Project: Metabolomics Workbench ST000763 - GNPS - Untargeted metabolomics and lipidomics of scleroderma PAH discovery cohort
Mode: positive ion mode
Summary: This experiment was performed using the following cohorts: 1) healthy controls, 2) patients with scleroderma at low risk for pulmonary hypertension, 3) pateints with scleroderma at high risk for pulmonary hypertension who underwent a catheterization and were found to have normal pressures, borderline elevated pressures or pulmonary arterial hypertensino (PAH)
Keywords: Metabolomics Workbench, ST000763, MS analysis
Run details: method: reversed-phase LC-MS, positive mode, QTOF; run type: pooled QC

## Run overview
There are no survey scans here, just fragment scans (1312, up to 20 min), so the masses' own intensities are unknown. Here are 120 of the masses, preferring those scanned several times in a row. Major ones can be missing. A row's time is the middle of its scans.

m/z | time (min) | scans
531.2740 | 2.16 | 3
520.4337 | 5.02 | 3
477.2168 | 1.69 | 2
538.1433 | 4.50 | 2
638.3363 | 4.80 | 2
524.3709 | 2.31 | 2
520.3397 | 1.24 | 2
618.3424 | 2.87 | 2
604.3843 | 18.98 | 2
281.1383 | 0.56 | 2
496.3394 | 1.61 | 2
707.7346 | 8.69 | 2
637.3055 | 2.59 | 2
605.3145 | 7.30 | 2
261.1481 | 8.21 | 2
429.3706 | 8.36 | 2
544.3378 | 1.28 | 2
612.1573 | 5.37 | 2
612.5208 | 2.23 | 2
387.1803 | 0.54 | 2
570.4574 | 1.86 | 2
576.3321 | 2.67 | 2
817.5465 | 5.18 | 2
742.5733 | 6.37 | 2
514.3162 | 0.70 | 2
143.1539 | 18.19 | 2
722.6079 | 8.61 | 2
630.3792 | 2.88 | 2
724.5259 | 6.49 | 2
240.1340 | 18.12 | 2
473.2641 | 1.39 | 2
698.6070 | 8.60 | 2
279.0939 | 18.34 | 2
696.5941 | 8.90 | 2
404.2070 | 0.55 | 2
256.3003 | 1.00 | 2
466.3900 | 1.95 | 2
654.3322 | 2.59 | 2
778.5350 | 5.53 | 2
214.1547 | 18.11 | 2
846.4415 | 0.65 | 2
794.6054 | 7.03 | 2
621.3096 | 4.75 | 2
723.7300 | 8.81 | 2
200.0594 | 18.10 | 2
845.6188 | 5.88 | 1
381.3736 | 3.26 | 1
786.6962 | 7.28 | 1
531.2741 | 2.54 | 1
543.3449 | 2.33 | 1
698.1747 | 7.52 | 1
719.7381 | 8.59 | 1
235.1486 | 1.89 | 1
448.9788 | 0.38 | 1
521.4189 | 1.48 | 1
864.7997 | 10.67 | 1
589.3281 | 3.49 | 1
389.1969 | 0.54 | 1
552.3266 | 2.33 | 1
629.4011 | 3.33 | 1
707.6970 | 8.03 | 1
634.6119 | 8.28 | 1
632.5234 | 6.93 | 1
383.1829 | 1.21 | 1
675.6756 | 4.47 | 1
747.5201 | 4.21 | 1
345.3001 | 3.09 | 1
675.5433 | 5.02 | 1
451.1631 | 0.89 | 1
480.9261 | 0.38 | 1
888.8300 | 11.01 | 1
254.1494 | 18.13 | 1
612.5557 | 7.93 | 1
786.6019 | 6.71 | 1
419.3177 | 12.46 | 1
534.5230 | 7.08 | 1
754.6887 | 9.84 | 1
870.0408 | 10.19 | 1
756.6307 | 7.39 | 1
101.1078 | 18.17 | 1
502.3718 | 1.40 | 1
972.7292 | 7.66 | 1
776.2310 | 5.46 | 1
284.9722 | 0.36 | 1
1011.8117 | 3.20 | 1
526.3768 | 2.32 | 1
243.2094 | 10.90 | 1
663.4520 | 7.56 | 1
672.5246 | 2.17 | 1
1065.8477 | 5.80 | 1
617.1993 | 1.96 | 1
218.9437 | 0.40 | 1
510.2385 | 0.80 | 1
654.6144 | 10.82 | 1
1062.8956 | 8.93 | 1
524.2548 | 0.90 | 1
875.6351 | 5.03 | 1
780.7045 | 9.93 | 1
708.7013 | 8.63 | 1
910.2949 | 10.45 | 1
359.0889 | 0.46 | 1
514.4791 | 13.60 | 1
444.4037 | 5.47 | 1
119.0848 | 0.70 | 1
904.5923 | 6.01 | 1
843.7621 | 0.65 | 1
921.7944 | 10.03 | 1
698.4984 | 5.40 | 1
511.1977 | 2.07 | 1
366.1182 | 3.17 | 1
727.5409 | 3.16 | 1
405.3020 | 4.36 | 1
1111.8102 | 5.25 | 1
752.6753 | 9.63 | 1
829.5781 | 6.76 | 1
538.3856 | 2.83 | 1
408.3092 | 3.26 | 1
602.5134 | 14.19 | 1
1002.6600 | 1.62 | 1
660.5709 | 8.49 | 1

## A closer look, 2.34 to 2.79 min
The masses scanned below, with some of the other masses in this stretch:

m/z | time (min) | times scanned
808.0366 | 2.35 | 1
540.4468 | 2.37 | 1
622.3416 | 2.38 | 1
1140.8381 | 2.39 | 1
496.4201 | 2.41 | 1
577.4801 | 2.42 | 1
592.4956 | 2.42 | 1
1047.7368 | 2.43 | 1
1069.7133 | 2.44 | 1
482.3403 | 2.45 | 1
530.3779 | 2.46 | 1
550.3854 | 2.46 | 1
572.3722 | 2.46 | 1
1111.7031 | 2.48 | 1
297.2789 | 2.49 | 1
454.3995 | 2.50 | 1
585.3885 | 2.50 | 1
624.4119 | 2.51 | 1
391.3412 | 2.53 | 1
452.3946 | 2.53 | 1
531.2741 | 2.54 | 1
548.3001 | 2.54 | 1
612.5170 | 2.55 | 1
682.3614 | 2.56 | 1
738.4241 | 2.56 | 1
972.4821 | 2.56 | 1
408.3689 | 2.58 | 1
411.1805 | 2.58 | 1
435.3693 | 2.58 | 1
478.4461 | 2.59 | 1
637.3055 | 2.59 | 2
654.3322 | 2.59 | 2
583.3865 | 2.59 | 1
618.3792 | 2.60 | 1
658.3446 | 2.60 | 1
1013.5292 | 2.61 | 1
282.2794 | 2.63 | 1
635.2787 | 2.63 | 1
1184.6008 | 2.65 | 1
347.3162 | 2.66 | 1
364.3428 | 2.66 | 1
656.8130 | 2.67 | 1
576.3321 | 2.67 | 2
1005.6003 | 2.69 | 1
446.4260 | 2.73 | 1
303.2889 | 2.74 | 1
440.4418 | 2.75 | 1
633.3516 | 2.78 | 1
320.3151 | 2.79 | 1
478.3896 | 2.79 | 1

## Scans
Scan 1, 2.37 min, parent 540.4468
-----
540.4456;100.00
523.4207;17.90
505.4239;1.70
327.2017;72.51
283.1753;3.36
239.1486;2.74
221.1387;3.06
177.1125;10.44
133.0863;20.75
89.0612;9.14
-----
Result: Likely formula C28H58O8 ([M+NH4]+, ion C28H62NO8+).
Ranked candidates for C28H58O8 [M+NH4]+: 26% CCCCCCCCCCCCCCOCCOCCOCCOCCOCCOCCOCCO; 6% CCCCCCCCCCCCC(C)OCCOCCOCCOCCOCCOCCOCCO (in silico); 68% something else
Assigned peaks: 540.4456 = precursor; 523.4207 = C28H59O8+ (NH3 lost); 327.2017 = C14H31O8+; 283.1753 = C12H27O7+

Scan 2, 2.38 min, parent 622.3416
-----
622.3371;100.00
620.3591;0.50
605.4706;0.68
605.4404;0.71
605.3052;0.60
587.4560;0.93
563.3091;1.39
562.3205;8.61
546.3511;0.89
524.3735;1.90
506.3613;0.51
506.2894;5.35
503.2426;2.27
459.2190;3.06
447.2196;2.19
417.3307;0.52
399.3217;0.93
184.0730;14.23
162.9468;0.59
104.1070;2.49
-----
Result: Neutral losses: C2H4O2 to 562.3205. By mass alone: 104.1070 C5H14NO+. Commonly read as 104.1070 (choline), though other structures fit.

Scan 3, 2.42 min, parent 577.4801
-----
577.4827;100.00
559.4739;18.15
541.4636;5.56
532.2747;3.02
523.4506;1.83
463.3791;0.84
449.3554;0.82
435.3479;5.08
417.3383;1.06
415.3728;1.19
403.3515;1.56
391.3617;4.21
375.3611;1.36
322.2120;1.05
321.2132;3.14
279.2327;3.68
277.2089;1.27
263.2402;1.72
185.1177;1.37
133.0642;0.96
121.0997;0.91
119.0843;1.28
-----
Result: Ion formula probably C36H65O5+. This scan alone may not settle the call.
Assigned peaks: 577.4827 = precursor; 559.4739 = C36H63O4+ (H2O lost); 541.4636 = C36H61O3+ (2 H2O lost); 523.4506 = C36H59O2+ (3 H2O lost); 463.3791 = C29H51O4+; 435.3479 = C27H47O4+; 417.3383 = C27H45O3+; 375.3611 = C26H47O+; 279.2327 = C18H31O2+; 185.1177 = C10H17O3+; 133.0642 = C9H9O+

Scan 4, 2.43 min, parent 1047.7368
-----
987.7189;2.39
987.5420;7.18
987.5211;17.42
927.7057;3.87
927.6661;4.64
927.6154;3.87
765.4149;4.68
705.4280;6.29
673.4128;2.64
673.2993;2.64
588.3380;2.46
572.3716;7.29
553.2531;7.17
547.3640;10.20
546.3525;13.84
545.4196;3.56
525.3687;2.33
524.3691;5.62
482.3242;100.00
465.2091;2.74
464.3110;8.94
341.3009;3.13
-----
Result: Ion formula probably C52H109N2O14P2+. This scan alone may not settle the call.

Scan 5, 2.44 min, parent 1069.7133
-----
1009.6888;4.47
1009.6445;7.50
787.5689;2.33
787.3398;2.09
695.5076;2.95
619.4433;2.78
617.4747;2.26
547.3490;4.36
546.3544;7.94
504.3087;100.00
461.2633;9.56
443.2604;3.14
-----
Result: Probably LPC 18:0, C26H54NO7P, as [2M+Na]+. This ion alone may not settle the call.
Assigned peaks: 1009.6888 = C51H104NaO13P2+ (CH4N2O lost); 1009.6445 = C50H100NaO14P2+ (C2H8N2 lost)

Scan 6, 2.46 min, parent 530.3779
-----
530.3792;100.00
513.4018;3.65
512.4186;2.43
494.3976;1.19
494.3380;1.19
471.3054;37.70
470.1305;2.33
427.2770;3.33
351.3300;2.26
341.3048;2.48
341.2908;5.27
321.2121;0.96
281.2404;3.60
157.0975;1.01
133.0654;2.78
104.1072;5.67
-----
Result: Neutral losses: C3H9N to 471.3054. By mass alone: 104.1072 C5H14NO+. Commonly read as 104.1072 (choline), though other structures fit.

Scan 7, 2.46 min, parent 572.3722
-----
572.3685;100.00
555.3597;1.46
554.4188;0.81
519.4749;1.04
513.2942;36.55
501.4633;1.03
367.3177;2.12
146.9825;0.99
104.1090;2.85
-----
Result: Ion formula probably C28H56NNaO7P+. This scan alone may not settle the call.
Assigned peaks: 572.3685 = precursor; 513.2942 = C25H47NaO7P+ (C3H9N lost); 367.3177 = C21H44NaO3+

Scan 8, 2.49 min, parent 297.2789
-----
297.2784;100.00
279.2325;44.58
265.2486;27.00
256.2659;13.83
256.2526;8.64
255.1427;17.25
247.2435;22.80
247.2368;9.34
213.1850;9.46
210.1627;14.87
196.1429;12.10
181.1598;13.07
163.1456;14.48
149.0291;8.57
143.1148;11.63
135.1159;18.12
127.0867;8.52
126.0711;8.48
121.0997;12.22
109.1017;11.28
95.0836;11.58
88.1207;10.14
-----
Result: Ion formula probably C19H37O2+.

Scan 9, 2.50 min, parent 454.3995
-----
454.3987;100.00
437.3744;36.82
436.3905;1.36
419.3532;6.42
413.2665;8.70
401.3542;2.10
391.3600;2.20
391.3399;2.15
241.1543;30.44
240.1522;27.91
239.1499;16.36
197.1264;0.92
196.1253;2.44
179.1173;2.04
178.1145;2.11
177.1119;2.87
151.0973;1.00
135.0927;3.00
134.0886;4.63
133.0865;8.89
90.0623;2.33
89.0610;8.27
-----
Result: Ion formula probably C24H54NO6+. What was isolated is the M+2 isotope of that ion.

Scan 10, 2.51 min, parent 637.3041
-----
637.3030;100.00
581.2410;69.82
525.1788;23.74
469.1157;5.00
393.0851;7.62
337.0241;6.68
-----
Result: Ion formula probably C33H51O8P2+. This ion alone may not settle the call.
Assigned peaks: 637.3030 = precursor; 581.2410 = C29H43O8P2+ (C4H8 lost); 525.1788 = C25H35O8P2+; 469.1157 = C21H27O8P2+; 393.0851 = C15H23O8P2+

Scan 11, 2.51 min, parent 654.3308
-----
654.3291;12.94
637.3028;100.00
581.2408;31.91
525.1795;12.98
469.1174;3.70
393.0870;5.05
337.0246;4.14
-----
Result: [M+NH4]+ of C33H50O8P2; best candidate, uncertain: CC(C)(C)c1ccc(OP2(=O)OCC3(CO2)COP(=O)(Oc2ccc(C(C)(C)C)cc2C(C)(C)C)OC3)c(C(C)(C)C)c1.
Ranked candidates for C33H50O8P2 [M+NH4]+: 63% CC(C)(C)c1ccc(OP2(=O)OCC3(CO2)COP(=O)(Oc2ccc(C(C)(C)C)cc2C(C)(C)C)OC3)c(C(C)(C)C)c1; 37% something else
Assigned peaks: 654.3291 = precursor; 637.3028 = C33H51O8P2+ (NH3 lost); 581.2408 = C29H43O8P2+ (C4H11N lost); 525.1795 = C25H35O8P2+; 393.0870 = C15H23O8P2+

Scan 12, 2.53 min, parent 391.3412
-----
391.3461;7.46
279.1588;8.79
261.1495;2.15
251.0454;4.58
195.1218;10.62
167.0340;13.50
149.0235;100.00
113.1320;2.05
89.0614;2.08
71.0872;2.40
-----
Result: The ion is C22H47O5+. This scan alone may not settle the call.

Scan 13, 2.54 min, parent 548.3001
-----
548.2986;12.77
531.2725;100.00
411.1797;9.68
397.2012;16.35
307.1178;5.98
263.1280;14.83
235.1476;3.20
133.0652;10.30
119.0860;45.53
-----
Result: Likely formula C33H38O6 ([M+NH4]+, ion C33H42NO6+).
Assigned peaks: 548.2986 = precursor; 531.2725 = C33H39O6+ (NH3 lost); 411.1797 = C24H27O6+; 397.2012 = C24H29O5+; 307.1178 = C16H19O6+; 263.1280 = C15H19O4+; 133.0652 = C9H9O+; 119.0860 = C9H11+

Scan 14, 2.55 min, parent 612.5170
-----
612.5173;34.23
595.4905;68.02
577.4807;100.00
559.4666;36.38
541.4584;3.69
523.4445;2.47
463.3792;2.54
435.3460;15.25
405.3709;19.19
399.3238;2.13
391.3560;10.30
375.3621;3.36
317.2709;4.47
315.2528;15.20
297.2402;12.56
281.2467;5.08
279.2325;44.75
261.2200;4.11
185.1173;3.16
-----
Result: Likely formula C36H66O6 ([M+NH4]+, ion C36H70NO6+).
Assigned peaks: 612.5173 = precursor; 595.4905 = C36H67O6+ (NH3 lost); 577.4807 = C36H65O5+ (H2O + NH3 lost); 405.3709 = C27H49O2+; 391.3560 = C26H47O2+; 317.2709 = C18H37O4+; 315.2528 = C18H35O4+; 281.2467 = C18H33O2+; 279.2325 = C18H31O2+; 261.2200 = C18H29O+

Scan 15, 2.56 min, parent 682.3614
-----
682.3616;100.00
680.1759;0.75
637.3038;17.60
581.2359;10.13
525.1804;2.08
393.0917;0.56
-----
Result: Candidate ion formulas, none certain: C31H56NO15+ 0.16. Neutral losses: C2H7N to 637.3038.

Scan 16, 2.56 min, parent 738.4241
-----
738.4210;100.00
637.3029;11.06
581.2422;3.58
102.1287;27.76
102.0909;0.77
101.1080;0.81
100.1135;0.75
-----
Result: Candidate ion formulas, none certain: C35H64NO15+ 0.20. By mass alone: 102.1287 C6H16N+.

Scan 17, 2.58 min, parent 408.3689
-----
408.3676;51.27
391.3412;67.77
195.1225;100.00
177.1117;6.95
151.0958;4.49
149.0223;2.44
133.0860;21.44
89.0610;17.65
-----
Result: [M+NH4]+ of C22H46O5; a weak lead is 2-[2-[2-(2-tetradecoxyethoxy)ethoxy]ethoxy]ethanol, CCCCCCCCCCCCCCOCCOCCOCCOCCO or something close to it. Likely class: Organooxygen compounds.
Assigned peaks: 408.3676 = precursor; 391.3412 = C22H47O5+ (NH3 lost); 195.1225 = C8H19O5+; 151.0958 = C6H15O4+

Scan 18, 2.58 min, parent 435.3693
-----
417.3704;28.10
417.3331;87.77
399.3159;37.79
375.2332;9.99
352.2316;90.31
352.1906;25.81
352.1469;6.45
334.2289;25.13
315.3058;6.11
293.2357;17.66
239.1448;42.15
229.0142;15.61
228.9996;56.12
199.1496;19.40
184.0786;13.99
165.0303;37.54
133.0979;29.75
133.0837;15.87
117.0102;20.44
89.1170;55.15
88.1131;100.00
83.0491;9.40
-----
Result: Ion formula probably C24H51O6+. This scan alone may not settle the call.

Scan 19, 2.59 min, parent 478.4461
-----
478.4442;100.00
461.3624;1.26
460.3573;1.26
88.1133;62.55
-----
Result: By mass alone: 88.1133 C5H14N+.

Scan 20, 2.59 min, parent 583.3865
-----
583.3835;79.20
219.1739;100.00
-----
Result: Ion formula probably C33H51N4O5+.
Ranked candidates for C33H47N3O5 [M+NH4]+: 46% CC(C)(C)c1cc(Cn2c(=O)[nH]c(=O)n(Cc3cc(C(C)(C)C)c(O)c(C(C)(C)C)c3)c2=O)cc(C(C)(C)C)c1O; 54% something else
Assigned peaks: 583.3835 = precursor; 219.1739 = C15H23O+

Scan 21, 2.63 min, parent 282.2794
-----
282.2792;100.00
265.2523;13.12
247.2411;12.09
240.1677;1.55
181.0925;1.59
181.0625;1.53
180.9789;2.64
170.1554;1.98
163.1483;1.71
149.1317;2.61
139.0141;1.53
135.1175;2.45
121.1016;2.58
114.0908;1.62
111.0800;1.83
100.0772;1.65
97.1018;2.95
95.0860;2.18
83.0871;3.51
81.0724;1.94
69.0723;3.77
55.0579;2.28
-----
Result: Likely formula C18H35NO ([M+H]+, ion C18H36NO+).
Assigned peaks: 282.2792 = precursor; 265.2523 = C18H33O+ (NH3 lost); 247.2411 = C18H31+ (H2O + NH3 lost); 170.1554 = C10H20NO+; 149.1317 = C11H17+; 135.1175 = C10H15+; 121.1016 = C9H13+; 114.0908 = C6H12NO+; 111.0800 = C7H11O+; 97.1018 = C7H13+; 95.0860 = C7H11+

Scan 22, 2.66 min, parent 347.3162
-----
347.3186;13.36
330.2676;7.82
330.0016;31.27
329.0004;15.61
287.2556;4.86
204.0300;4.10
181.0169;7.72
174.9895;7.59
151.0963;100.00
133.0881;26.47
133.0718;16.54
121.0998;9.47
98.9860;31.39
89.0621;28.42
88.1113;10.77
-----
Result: [M+H]+ of C20H42O4; a weak lead is 2-[2-(2-tetradecoxyethoxy)ethoxy]ethanol, CCCCCCCCCCCCCCOCCOCCOCCO or something close to it.

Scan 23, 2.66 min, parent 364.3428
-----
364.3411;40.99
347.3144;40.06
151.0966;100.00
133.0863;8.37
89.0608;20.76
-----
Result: Appears at about the same time as scan 22, and together they fit one molecule, C20H42O4, as [M+H]+ there and [M+NH4]+ here. Likely 2-[2-(2-tetradecoxyethoxy)ethoxy]ethanol, CCCCCCCCCCCCCCOCCOCCOCCO or a close isomer (C20H42O4, [M+NH4]+). Likely class: Organooxygen compounds.
Assigned peaks: 364.3411 = precursor; 347.3144 = C20H43O4+ (NH3 lost); 151.0966 = C6H15O4+

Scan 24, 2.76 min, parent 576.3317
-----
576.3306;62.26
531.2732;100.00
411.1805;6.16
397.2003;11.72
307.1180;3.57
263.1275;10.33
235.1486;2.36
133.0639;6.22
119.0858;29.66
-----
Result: Candidate ion formulas, none certain: C35H46NO6+ 0.39; C28H51NO9P+ 0.16. Neutral losses: C2H7N to 531.2732. By mass alone: 119.0858 C9H11+.

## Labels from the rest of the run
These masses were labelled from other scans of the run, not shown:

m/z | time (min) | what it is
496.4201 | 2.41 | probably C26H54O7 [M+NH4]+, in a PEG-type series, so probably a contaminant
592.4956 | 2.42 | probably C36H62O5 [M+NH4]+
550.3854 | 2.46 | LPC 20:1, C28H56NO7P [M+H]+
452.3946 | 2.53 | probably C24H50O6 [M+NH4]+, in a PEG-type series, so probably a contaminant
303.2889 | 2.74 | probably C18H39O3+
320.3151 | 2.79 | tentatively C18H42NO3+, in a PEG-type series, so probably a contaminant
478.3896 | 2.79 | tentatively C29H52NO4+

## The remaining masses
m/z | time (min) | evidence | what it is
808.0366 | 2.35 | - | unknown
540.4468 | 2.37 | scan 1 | probably C28H58O8 [M+NH4]+, in a PEG-type series, so probably a contaminant
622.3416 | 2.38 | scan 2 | unknown
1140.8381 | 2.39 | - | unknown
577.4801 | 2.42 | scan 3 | tentatively C36H65O5+
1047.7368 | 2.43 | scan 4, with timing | probably [2M+H]+ of the molecule that gives 1069.7133 (likely LPC 18:0)
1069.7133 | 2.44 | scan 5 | likely LPC 18:0, C26H54NO7P [2M+Na]+
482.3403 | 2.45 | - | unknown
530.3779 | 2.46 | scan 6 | unknown
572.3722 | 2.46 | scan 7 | tentatively C28H56NNaO7P+
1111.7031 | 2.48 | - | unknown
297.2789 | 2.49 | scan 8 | tentatively C19H37O2+
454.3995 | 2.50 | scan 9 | perhaps an isotope peak of C24H54NO6+
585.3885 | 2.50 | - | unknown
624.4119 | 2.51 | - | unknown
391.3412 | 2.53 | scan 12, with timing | probably [M+H]+ of the molecule that gives 408.3689 (C22H46O5), usually a lab contaminant
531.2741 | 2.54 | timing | probably [M+H]+ of the molecule that gives 548.3001 (C33H38O6)
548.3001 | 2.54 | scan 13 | probably C33H38O6 [M+NH4]+
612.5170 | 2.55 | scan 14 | probably C36H66O6 [M+NH4]+
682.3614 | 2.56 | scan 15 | unknown
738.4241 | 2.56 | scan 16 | unknown
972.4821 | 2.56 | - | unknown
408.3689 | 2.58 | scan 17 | tentatively 2-[2-[2-(2-tetradecoxyethoxy)ethoxy]ethoxy]ethanol or an isomer, C22H46O5 [M+NH4]+, usually a lab contaminant
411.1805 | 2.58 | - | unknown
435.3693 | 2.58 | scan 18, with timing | probably [M+H]+ of the molecule that gives 452.3946 (C24H50O6), in a PEG-type series, so probably a contaminant
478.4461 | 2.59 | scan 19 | unknown
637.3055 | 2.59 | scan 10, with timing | probably [M+H]+ of the molecule that gives 654.3322 (C33H50O8P2), usually a lab contaminant
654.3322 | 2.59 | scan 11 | tentatively CC(C)(C)c1ccc(OP2(=O)OCC3(CO2)COP(=O)(Oc2ccc(C(C)(C)C)cc2C(C)(C)C)OC3)c(C(C)(C)C)c1, C33H50O8P2 [M+NH4]+, usually a lab contaminant
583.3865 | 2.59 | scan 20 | tentatively C33H51N4O5+
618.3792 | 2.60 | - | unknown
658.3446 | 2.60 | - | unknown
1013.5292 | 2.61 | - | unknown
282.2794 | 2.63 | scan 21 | probably C18H35NO [M+H]+
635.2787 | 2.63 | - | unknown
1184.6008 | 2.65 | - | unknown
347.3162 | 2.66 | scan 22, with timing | probably [M+H]+ of the molecule that gives 364.3428 (likely 2-[2-(2-tetradecoxyethoxy)ethoxy]ethanol or an isomer), usually a lab contaminant
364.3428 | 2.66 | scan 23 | likely 2-[2-(2-tetradecoxyethoxy)ethoxy]ethanol or an isomer, C20H42O4 [M+NH4]+, usually a lab contaminant
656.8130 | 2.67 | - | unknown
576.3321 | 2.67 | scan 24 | unknown
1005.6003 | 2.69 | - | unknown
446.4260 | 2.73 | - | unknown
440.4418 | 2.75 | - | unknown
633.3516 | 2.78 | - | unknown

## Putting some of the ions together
- At 2.44 min, 2 masses probably come from one molecule, likely LPC 18:0 (C26H54NO7P): 1069.7133 [2M+Na]+ and 1047.7368 [2M+H]+.
- At 2.53 min, 2 masses probably come from one molecule, C24H50O6, in a PEG-type series, so probably a contaminant: 452.3946 [M+NH4]+ and 435.3693 [M+H]+.
- At 2.54 min, 2 masses probably come from one molecule, C33H38O6: 548.3001 [M+NH4]+ and 531.2741 [M+H]+.
- At 2.58 min, 2 masses probably come from one molecule, tentatively 2-[2-[2-(2-tetradecoxyethoxy)ethoxy]ethoxy]ethanol or an isomer (C22H46O5), usually a lab contaminant: 408.3689 [M+NH4]+ and 391.3412 [M+H]+.
- At 2.59 min, 2 masses probably come from one molecule, tentatively CC(C)(C)c1ccc(OP2(=O)OCC3(CO2)COP(=O)(Oc2ccc(C(C)(C)C)cc2C(C)(C)C)OC3)c(C(C)(C)C)c1 (C33H50O8P2), usually a lab contaminant: 654.3322 [M+NH4]+ and 637.3055 [M+H]+.
- At 2.66 min, 2 masses probably come from one molecule, likely 2-[2-(2-tetradecoxyethoxy)ethoxy]ethanol or an isomer (C20H42O4), usually a lab contaminant: 364.3428 [M+NH4]+ and 347.3162 [M+H]+.